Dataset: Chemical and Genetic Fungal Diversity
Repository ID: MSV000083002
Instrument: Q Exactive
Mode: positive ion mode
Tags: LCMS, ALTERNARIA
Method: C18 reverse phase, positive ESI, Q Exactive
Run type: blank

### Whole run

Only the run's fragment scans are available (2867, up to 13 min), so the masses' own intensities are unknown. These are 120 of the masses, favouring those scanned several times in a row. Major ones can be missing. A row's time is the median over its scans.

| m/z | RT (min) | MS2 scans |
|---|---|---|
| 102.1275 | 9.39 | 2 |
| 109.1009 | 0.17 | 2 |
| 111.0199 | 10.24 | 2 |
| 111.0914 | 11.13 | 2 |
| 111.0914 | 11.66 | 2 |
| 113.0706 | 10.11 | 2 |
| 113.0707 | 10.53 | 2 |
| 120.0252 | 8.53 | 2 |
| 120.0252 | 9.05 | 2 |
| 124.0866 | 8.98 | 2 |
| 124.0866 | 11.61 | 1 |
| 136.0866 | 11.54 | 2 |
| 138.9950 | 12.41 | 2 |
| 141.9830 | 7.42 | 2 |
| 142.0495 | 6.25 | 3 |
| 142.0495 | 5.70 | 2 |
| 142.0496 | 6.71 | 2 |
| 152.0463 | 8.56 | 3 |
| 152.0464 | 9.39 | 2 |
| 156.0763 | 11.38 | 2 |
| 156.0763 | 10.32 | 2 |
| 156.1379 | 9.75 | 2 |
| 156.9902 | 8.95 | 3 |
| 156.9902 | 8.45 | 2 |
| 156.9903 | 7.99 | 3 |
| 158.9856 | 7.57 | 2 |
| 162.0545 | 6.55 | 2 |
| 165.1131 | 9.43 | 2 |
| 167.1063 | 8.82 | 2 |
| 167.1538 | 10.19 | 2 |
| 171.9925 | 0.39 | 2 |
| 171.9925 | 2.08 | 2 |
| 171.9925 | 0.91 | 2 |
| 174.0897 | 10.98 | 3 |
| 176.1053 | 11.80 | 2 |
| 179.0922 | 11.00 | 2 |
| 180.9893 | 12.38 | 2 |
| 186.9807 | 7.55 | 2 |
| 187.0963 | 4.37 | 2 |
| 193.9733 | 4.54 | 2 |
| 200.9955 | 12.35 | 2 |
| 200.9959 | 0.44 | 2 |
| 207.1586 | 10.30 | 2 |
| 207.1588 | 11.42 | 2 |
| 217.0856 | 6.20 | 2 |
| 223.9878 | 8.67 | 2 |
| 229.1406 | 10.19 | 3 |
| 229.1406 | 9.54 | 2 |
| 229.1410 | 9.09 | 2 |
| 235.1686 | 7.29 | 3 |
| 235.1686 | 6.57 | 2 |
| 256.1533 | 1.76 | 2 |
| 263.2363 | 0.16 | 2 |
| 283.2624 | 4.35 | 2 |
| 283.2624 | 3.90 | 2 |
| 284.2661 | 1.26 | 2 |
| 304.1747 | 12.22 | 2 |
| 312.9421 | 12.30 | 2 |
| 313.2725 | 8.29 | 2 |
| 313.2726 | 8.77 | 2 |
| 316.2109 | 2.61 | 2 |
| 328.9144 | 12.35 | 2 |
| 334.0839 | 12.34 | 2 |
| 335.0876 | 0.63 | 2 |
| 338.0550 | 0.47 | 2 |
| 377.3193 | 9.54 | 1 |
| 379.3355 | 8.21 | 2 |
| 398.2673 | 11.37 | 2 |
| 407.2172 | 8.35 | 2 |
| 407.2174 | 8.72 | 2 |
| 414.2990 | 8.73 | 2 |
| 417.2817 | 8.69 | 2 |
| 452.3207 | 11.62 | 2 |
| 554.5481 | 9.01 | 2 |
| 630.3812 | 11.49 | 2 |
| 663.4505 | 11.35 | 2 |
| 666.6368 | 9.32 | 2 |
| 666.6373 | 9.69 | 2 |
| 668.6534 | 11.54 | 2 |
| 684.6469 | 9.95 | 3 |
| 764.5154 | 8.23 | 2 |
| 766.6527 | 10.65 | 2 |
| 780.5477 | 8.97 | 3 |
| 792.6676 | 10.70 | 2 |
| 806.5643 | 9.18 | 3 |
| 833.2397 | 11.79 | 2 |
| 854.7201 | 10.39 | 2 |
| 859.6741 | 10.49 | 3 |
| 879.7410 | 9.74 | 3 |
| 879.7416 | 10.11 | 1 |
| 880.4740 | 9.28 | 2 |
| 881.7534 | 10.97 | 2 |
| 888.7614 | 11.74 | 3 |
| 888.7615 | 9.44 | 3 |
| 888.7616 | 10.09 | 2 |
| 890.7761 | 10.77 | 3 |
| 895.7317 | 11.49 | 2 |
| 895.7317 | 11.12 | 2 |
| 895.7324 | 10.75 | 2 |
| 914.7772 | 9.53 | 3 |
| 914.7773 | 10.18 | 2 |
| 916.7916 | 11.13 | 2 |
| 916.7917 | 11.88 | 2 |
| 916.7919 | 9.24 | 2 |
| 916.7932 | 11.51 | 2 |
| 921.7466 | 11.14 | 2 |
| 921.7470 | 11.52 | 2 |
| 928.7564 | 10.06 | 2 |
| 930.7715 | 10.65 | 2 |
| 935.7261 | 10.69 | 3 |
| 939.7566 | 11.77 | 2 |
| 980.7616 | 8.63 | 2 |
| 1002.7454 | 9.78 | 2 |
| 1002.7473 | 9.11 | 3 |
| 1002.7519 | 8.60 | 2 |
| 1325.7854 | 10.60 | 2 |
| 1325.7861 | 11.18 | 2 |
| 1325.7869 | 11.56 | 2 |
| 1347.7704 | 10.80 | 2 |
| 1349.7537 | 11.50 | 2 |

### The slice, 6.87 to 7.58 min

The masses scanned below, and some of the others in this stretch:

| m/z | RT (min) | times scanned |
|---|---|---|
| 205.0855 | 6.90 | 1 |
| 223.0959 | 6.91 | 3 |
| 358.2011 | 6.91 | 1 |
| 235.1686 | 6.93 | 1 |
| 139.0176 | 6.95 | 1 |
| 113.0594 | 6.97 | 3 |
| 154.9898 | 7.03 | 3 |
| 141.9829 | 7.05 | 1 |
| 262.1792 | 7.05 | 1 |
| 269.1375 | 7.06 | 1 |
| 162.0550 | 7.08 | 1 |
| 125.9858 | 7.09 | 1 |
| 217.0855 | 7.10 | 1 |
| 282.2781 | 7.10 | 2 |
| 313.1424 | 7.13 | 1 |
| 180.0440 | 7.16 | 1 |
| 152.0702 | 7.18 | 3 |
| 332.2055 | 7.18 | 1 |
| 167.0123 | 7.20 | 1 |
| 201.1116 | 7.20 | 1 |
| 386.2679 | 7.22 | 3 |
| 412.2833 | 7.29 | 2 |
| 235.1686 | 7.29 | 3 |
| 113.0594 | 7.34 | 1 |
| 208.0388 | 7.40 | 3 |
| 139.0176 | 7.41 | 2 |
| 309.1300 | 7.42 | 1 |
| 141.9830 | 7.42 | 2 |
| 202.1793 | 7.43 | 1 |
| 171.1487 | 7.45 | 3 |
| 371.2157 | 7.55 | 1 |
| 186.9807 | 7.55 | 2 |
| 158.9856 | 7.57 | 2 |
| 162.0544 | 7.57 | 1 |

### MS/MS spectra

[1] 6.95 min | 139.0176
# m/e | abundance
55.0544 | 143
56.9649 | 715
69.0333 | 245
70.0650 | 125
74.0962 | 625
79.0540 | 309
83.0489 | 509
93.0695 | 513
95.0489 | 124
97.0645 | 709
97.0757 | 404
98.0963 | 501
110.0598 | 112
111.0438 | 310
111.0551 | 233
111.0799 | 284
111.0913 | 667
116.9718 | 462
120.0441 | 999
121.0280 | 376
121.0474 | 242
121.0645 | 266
Likely calcium adduct ion: CaC4H7N2O+. A better scan would help confirm this. (p = 0.77)

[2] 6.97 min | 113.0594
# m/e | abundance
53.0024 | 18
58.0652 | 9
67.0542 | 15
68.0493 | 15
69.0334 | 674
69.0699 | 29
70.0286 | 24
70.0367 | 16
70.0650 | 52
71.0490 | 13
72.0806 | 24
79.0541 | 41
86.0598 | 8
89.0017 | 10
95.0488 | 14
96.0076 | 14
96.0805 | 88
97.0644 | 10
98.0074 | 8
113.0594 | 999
Tentatively (Hydroxyethyl)methacrylate, C=C(C)C(=O)OCCO (C6H10O3, [M+H-H2O]+). (p = 0.67).
Candidates for C6H10O3 [M+H-H2O]+, with the chance of each: 67% (Hydroxyethyl)methacrylate, C=C(C)C(=O)OCCO; 33% none of these
Peaks: 69.0334: C4H5O+; 69.0699: C5H9+; 113.0594: C6H9O2+ (precursor)

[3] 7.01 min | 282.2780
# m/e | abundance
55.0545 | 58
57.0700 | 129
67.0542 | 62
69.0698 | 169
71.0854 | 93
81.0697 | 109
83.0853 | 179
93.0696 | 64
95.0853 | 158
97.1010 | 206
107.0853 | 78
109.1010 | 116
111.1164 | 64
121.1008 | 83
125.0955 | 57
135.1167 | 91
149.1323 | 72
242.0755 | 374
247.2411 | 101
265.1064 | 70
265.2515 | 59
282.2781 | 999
Composition C18H36NO+; not identified further. (p = 0.99). Likely class: Fatty Acyls.
Peaks: 55.0545: C4H7+; 57.0700: C4H9+; 67.0542: C5H7+; 69.0698: C5H9+; 71.0854: C5H11+; 81.0697: C6H9+; 83.0853: C6H11+; 93.0696: C7H9+; 95.0853: C7H11+; 97.1010: C7H13+; 107.0853: C8H11+; 109.1010: C8H13+; 111.1164: C8H15+; 121.1008: C9H13+; 125.0955: C8H13O+; 135.1167: C10H15+; 149.1323: C11H17+; 247.2411: C18H31+; 265.2515: C18H33O+; 282.2781: C18H36NO+ (precursor)

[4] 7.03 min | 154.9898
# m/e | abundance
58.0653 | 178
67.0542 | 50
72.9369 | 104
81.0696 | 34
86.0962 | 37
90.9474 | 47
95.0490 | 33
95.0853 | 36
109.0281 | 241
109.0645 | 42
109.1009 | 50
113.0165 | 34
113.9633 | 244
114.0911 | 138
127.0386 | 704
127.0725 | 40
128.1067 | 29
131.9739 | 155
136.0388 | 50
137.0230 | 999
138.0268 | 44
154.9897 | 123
Likely iron adduct ion: FeC4H7N2O+. A better scan would help confirm this. (p = 0.91)

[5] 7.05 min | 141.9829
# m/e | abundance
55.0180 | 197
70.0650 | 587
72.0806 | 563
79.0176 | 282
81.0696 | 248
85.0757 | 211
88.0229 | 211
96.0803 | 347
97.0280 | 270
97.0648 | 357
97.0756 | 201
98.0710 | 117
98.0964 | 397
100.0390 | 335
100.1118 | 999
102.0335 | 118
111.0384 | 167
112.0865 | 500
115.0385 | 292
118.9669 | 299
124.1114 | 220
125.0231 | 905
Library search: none. No confident formula. Small ions: 79.0176 C5H3O+.

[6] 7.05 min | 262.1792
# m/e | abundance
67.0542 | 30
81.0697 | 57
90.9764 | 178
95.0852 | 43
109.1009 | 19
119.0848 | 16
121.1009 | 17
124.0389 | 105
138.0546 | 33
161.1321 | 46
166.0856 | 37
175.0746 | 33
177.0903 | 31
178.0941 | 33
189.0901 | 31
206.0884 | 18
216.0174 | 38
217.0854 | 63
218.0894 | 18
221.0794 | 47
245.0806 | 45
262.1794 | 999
Ion C16H24NO2+, likely [M+H]+ of C16H23NO2; structure open. A better scan would help confirm this. (p = 0.75).
Peaks: 67.0542: C5H7+; 81.0697: C6H9+; 95.0852: C7H11+; 109.1009: C8H13+; 119.0848: C9H11+; 121.1009: C9H13+; 124.0389: C6H6NO2+; 138.0546: C7H8NO2+; 161.1321: C12H17+; 166.0856: C9H12NO2+; 175.0746: C11H11O2+; 177.0903: C11H13O2+; 189.0901: C12H13O2+; 262.1794: C16H24NO2+ (precursor)

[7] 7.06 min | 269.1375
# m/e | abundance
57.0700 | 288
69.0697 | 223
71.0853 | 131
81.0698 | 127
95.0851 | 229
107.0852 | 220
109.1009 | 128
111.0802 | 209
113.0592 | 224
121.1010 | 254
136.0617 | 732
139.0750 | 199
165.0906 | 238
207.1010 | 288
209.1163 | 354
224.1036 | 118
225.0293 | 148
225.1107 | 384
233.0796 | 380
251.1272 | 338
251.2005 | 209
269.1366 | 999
Composition C14H21O5+; not identified further. (p = 0.99).
Peaks: 57.0700: C4H9+; 69.0697: C5H9+; 71.0853: C5H11+; 81.0698: C6H9+; 95.0851: C7H11+; 107.0852: C8H11+; 109.1009: C8H13+; 111.0802: C7H11O+; 113.0592: C6H9O2+; 121.1010: C9H13+; 139.0750: C8H11O2+; 165.0906: C10H13O2+; 207.1010: C12H15O3+; 209.1163: C12H17O3+; 224.1036: C12H16O4+•; 225.1107: C12H17O4+; 251.1272: C14H19O4+; 269.1366: C14H21O5+ (precursor)

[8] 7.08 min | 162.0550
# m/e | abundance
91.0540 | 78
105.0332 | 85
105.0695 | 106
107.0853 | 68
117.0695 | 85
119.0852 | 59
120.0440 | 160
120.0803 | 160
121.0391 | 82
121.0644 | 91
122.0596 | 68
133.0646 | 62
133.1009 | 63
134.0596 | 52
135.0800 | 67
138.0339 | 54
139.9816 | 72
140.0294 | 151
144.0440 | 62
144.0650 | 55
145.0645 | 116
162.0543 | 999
Tentative composition C9H8NO2+.

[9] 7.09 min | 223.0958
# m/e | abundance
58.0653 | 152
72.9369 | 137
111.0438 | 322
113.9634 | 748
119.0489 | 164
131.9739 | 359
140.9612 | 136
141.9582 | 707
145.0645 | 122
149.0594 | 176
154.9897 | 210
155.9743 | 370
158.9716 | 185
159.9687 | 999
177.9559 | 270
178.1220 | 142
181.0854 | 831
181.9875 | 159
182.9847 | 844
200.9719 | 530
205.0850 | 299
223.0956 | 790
Ion C12H15O4+, likely [M+H]+ of C12H14O4; structure open. Some main peaks are unassigned, so the spectrum may be mixed.

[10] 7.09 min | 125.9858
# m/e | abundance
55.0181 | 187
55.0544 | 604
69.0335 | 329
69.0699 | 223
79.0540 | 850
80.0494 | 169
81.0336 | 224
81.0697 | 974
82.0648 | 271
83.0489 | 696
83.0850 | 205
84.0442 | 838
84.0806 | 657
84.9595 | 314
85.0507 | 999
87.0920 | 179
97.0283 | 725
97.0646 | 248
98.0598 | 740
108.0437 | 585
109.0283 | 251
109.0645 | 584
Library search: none. No confident formula.

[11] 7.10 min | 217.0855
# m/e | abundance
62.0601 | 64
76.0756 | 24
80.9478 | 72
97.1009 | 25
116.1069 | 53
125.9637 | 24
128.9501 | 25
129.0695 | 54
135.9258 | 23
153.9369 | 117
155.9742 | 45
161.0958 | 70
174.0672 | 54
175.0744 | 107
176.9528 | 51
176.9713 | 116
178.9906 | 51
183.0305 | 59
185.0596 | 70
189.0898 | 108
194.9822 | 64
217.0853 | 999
Tentative composition C13H13O3+. The call may need more than this one scan.

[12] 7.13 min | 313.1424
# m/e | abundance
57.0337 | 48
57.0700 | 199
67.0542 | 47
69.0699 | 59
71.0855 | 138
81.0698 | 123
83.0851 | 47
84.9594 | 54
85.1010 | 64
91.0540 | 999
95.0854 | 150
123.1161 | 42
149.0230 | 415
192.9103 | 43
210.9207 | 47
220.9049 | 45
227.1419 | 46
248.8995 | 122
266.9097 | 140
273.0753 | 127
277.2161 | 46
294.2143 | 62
[M+H]+ of C19H20O4; a weak lead is Benzyl butyl phthalate, CCCCOC(=O)c1ccccc1C(=O)OCc1ccccc1 or something close to it. (p = 0.58).
Peaks: 57.0337: C3H5O+; 57.0700: C4H9+; 67.0542: C5H7+; 69.0699: C5H9+; 71.0855: C5H11+; 81.0698: C6H9+; 83.0851: C6H11+; 85.1010: C6H13+; 91.0540: C7H7+; 95.0854: C7H11+; 123.1161: C9H15+; 149.0230: C8H5O3+; 227.1419: C16H19O+

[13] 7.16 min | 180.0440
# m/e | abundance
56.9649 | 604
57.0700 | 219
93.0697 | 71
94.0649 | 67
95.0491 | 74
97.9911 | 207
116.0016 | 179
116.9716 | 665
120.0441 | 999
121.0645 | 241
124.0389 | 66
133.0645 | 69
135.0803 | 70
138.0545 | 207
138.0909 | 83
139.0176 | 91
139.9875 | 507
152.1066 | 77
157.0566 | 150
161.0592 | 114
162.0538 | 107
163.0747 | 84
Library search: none. No confident formula. Small ions: 57.0700 C4H9+.

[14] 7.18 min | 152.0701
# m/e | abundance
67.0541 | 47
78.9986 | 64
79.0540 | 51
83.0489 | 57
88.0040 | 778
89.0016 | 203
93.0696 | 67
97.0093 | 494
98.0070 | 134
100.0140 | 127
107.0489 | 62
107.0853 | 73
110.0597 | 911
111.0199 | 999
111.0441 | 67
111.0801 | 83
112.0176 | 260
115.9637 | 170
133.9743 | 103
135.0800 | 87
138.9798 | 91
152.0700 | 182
Tentative composition C8H10NO2+. Some main peaks are unassigned, so the spectrum may be mixed.

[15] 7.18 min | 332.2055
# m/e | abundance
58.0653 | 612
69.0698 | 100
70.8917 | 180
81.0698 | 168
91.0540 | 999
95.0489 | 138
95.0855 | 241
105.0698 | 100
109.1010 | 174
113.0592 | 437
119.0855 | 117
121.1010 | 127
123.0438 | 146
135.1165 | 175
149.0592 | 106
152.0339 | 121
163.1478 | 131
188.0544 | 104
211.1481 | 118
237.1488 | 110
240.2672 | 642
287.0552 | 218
Tentative composition C16H30NO6+. A better scan would help confirm this. (p = 0.77).
Peaks: 58.0653: C3H8N+; 69.0698: C5H9+; 81.0698: C6H9+; 91.0540: C7H7+; 95.0489: C6H7O+; 95.0855: C7H11+; 105.0698: C8H9+; 109.1010: C8H13+; 113.0592: C6H9O2+; 119.0855: C9H11+; 121.1010: C9H13+; 123.0438: C7H7O2+; 135.1165: C10H15+; 149.0592: C9H9O2+; 152.0339: C7H6NO3+; 163.1478: C12H19+; 188.0544: C7H10NO5+; 237.1488: C14H21O3+

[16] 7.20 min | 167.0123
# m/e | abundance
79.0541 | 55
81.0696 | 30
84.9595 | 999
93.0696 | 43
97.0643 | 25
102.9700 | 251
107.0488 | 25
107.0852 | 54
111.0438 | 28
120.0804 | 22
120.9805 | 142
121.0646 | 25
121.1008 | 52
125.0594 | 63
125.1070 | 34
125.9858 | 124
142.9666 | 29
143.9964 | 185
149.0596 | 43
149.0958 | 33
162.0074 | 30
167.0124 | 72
Likely inorganic or metal-containing ion. (p = 0.80)

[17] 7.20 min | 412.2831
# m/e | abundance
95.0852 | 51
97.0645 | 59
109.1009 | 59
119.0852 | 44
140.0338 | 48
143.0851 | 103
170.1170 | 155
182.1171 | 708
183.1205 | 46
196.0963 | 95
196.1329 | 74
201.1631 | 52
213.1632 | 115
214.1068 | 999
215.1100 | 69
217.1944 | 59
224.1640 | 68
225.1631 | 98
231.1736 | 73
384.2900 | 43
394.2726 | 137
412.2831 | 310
Composition C26H38NO3+; not identified further. (p = 0.99). Likely class: Prenol lipids.
Peaks: 95.0852: C7H11+; 97.0645: C6H9O+; 109.1009: C8H13+; 119.0852: C9H11+; 140.0338: C6H6NO3+; 143.0851: C11H11+; 170.1170: C9H16NO2+; 182.1171: C10H16NO2+; 196.0963: C10H14NO3+; 196.1329: C11H18NO2+; 201.1631: C15H21+; 213.1632: C16H21+; 217.1944: C16H25+; 224.1640: C13H22NO2+; 225.1631: C17H21+; 231.1736: C16H23O+; 384.2900: C25H38NO2+; 394.2726: C26H36NO2+; 412.2831: C26H38NO3+ (precursor)

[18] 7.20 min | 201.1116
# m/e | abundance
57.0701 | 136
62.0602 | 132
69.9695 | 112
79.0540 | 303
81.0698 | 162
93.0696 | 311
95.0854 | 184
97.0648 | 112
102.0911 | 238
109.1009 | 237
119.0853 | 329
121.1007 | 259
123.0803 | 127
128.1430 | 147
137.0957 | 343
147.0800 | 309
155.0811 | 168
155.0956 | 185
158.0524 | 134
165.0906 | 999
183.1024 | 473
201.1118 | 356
Ion C10H17O4+, likely [M+H]+ of C10H16O4; structure open. (p = 0.89).
Peaks: 57.0701: C4H9+; 79.0540: C6H7+; 81.0698: C6H9+; 93.0696: C7H9+; 95.0854: C7H11+; 97.0648: C6H9O+; 109.1009: C8H13+; 119.0853: C9H11+; 121.1007: C9H13+; 123.0803: C8H11O+; 137.0957: C9H13O+; 147.0800: C10H11O+; 165.0906: C10H13O2+; 201.1118: C10H17O4+ (precursor)

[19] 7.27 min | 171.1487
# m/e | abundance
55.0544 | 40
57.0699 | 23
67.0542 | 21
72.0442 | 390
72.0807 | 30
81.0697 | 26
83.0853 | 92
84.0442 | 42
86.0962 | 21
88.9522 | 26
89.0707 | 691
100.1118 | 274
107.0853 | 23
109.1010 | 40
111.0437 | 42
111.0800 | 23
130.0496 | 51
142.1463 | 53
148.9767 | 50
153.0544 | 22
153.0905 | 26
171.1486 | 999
Tentatively 3-Cyclohexyl-1,1-dimethylurea, CN(C)C(=O)NC1CCCCC1 (C9H18N2O, [M+H]+). (p = 0.62).
Candidates for C9H18N2O [M+H]+, with the chance of each: 62% 3-Cyclohexyl-1,1-dimethylurea, CN(C)C(=O)NC1CCCCC1; 38% none of these
Peaks: 55.0544: C4H7+; 72.0442: C3H6NO+; 72.0807: C4H10N+; 83.0853: C6H11+; 84.0442: C4H6NO+; 89.0707: C3H9N2O+; 100.1118: C6H14N+; 109.1010: C8H13+; 171.1486: C9H19N2O+ (precursor)

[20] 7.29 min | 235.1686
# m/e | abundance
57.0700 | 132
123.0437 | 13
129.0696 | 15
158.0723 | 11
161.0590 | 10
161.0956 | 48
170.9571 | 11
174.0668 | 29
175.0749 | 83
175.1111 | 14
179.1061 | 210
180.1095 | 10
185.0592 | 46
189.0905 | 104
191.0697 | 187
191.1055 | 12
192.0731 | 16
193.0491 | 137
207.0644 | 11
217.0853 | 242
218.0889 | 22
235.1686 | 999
Ion C15H23O2+, likely [M+H]+ of C15H22O2; structure open.

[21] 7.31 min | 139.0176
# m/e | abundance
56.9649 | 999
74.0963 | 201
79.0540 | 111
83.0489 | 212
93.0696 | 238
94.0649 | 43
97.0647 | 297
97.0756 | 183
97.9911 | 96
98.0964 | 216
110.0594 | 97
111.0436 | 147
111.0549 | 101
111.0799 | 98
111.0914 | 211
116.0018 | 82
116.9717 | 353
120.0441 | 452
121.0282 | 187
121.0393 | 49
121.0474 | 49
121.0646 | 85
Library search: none. No confident formula.

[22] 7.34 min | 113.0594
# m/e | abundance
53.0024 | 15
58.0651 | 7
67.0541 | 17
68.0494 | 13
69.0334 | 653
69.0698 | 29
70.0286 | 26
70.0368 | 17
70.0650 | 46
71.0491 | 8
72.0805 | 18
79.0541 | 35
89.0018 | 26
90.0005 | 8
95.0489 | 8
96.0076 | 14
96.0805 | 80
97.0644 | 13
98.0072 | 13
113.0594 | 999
Tentatively (Hydroxyethyl)methacrylate, C=C(C)C(=O)OCCO (C6H10O3, [M+H-H2O]+). (p = 0.67).
Candidates for C6H10O3 [M+H-H2O]+, with the chance of each: 67% (Hydroxyethyl)methacrylate, C=C(C)C(=O)OCCO; 33% none of these
Peaks: 69.0334: C4H5O+; 69.0698: C5H9+; 113.0594: C6H9O2+ (precursor)

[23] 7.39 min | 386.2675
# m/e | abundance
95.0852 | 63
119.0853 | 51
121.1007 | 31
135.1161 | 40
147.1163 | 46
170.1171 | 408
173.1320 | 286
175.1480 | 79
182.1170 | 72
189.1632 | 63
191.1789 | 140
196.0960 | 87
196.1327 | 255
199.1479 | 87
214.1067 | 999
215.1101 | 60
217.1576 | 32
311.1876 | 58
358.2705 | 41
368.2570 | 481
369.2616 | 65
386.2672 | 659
Ion C24H36NO3+, likely [M+H]+ of C24H35NO3; structure open. (p = 0.92).
Peaks: 95.0852: C7H11+; 119.0853: C9H11+; 147.1163: C11H15+; 170.1171: C9H16NO2+; 173.1320: C13H17+; 175.1480: C13H19+; 182.1170: C10H16NO2+; 189.1632: C14H21+; 191.1789: C14H23+; 196.0960: C10H14NO3+; 196.1327: C11H18NO2+; 199.1479: C15H19+; 368.2570: C24H34NO2+; 386.2672: C24H36NO3+ (precursor)

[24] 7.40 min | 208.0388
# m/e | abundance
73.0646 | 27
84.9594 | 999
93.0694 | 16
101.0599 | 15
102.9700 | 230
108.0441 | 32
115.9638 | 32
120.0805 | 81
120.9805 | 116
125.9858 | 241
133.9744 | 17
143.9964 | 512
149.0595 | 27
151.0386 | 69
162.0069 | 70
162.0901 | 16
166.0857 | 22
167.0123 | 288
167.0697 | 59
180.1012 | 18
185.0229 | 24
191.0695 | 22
Likely calcium adduct ion: CaC7H10N3O2+. A better scan would help confirm this. (p = 0.79)

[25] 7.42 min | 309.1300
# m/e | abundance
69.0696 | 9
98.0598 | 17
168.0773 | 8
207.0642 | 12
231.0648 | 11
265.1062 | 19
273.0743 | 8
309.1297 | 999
Tentative composition C14H22NaO6+. A better scan would help confirm this.

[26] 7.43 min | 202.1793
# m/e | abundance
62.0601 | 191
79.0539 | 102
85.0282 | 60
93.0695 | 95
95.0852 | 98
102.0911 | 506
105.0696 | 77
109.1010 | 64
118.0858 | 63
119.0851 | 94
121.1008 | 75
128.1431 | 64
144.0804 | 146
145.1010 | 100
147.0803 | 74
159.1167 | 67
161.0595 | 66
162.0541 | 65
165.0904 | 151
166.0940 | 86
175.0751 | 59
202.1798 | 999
Tentative composition C11H24NO2+. (p = 0.81).
Candidates for C11H23NO2 [M+H]+, with the chance of each: 22% 4-Hydroxy-1-(2-hydroxyethyl)-2,2,6,6-tetramethylpiperidine, CC1(C)CC(O)CC(C)(C)N1CCO; 78% none of these
Peaks: 62.0601: C2H8NO+; 79.0539: C6H7+; 85.0282: C4H5O2+; 93.0695: C7H9+; 95.0852: C7H11+; 102.0911: C5H12NO+; 105.0696: C8H9+; 109.1010: C8H13+; 118.0858: C5H12NO2+; 121.1008: C9H13+; 128.1431: C8H18N+; 202.1798: C11H24NO2+ (precursor)

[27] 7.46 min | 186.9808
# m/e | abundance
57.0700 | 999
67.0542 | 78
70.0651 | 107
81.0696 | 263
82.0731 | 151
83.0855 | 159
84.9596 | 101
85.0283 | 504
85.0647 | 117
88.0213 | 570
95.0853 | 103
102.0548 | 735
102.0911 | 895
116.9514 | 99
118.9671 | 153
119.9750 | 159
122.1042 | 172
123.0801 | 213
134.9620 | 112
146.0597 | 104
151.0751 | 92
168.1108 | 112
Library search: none. No confident formula.

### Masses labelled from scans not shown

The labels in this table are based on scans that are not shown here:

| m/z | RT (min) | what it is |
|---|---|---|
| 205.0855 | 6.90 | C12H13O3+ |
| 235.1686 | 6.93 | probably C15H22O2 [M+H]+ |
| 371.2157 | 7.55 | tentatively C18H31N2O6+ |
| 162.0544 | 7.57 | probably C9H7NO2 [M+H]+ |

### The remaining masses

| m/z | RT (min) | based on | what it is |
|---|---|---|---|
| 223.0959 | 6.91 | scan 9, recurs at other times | probably C12H14O4 [M+H]+ (the spectrum may be mixed) (perhaps background, or a peak's tail) |
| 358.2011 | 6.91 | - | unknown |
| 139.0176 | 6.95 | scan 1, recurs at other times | probably a calcium adduct ion (perhaps background, or a peak's tail) |
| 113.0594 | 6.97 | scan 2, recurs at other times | tentatively (Hydroxyethyl)methacrylate, C6H10O3 [M+H-H2O]+, usually a lab contaminant (perhaps background, or a peak's tail) |
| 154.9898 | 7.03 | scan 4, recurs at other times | probably an iron adduct ion (perhaps background, or a peak's tail) |
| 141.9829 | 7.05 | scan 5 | unknown |
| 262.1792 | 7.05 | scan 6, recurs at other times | probably C16H23NO2 [M+H]+ (perhaps background, or a peak's tail) |
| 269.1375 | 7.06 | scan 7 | C14H21O5+ |
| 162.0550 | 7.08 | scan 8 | tentatively C9H8NO2+ |
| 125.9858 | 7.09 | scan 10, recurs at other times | unknown (perhaps background, or a peak's tail) |
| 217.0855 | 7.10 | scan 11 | tentatively C13H13O3+ |
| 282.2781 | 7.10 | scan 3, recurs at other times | C18H36NO+ (perhaps background, or a peak's tail) |
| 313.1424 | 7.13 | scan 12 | tentatively Benzyl butyl phthalate or an isomer, C19H20O4 [M+H]+, usually a lab contaminant |
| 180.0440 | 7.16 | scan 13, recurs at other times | unknown (perhaps background, or a peak's tail) |
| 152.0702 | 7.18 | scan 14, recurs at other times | tentatively C8H10NO2+ (the spectrum may be mixed) (perhaps background, or a peak's tail) |
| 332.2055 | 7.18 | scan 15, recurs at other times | tentatively C16H30NO6+ (perhaps background, or a peak's tail) |
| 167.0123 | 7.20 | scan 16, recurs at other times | probably an inorganic or metal-containing ion (perhaps background, or a peak's tail) |
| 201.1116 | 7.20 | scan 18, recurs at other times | probably C10H16O4 [M+H]+ (perhaps background, or a peak's tail) |
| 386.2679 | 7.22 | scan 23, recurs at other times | probably C24H35NO3 [M+H]+ (perhaps background, or a peak's tail) |
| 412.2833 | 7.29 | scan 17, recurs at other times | C26H38NO3+ (perhaps background, or a peak's tail) |
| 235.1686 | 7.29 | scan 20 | probably C15H22O2 [M+H]+ |
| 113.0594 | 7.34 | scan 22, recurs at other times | tentatively (Hydroxyethyl)methacrylate, C6H10O3 [M+H-H2O]+, usually a lab contaminant (perhaps background, or a peak's tail) |
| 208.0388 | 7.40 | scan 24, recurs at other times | probably a calcium adduct ion (perhaps background, or a peak's tail) |
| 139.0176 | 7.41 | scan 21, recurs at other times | unknown (perhaps background, or a peak's tail) |
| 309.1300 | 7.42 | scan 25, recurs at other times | tentatively C14H22NaO6+ (perhaps background, or a peak's tail) |
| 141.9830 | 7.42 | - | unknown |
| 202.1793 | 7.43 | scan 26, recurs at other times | tentatively C11H24NO2+ (perhaps background, or a peak's tail) |
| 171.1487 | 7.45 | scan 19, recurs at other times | tentatively 3-Cyclohexyl-1,1-dimethylurea, C9H18N2O [M+H]+ (perhaps background, or a peak's tail) |
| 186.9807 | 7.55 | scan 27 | unknown |
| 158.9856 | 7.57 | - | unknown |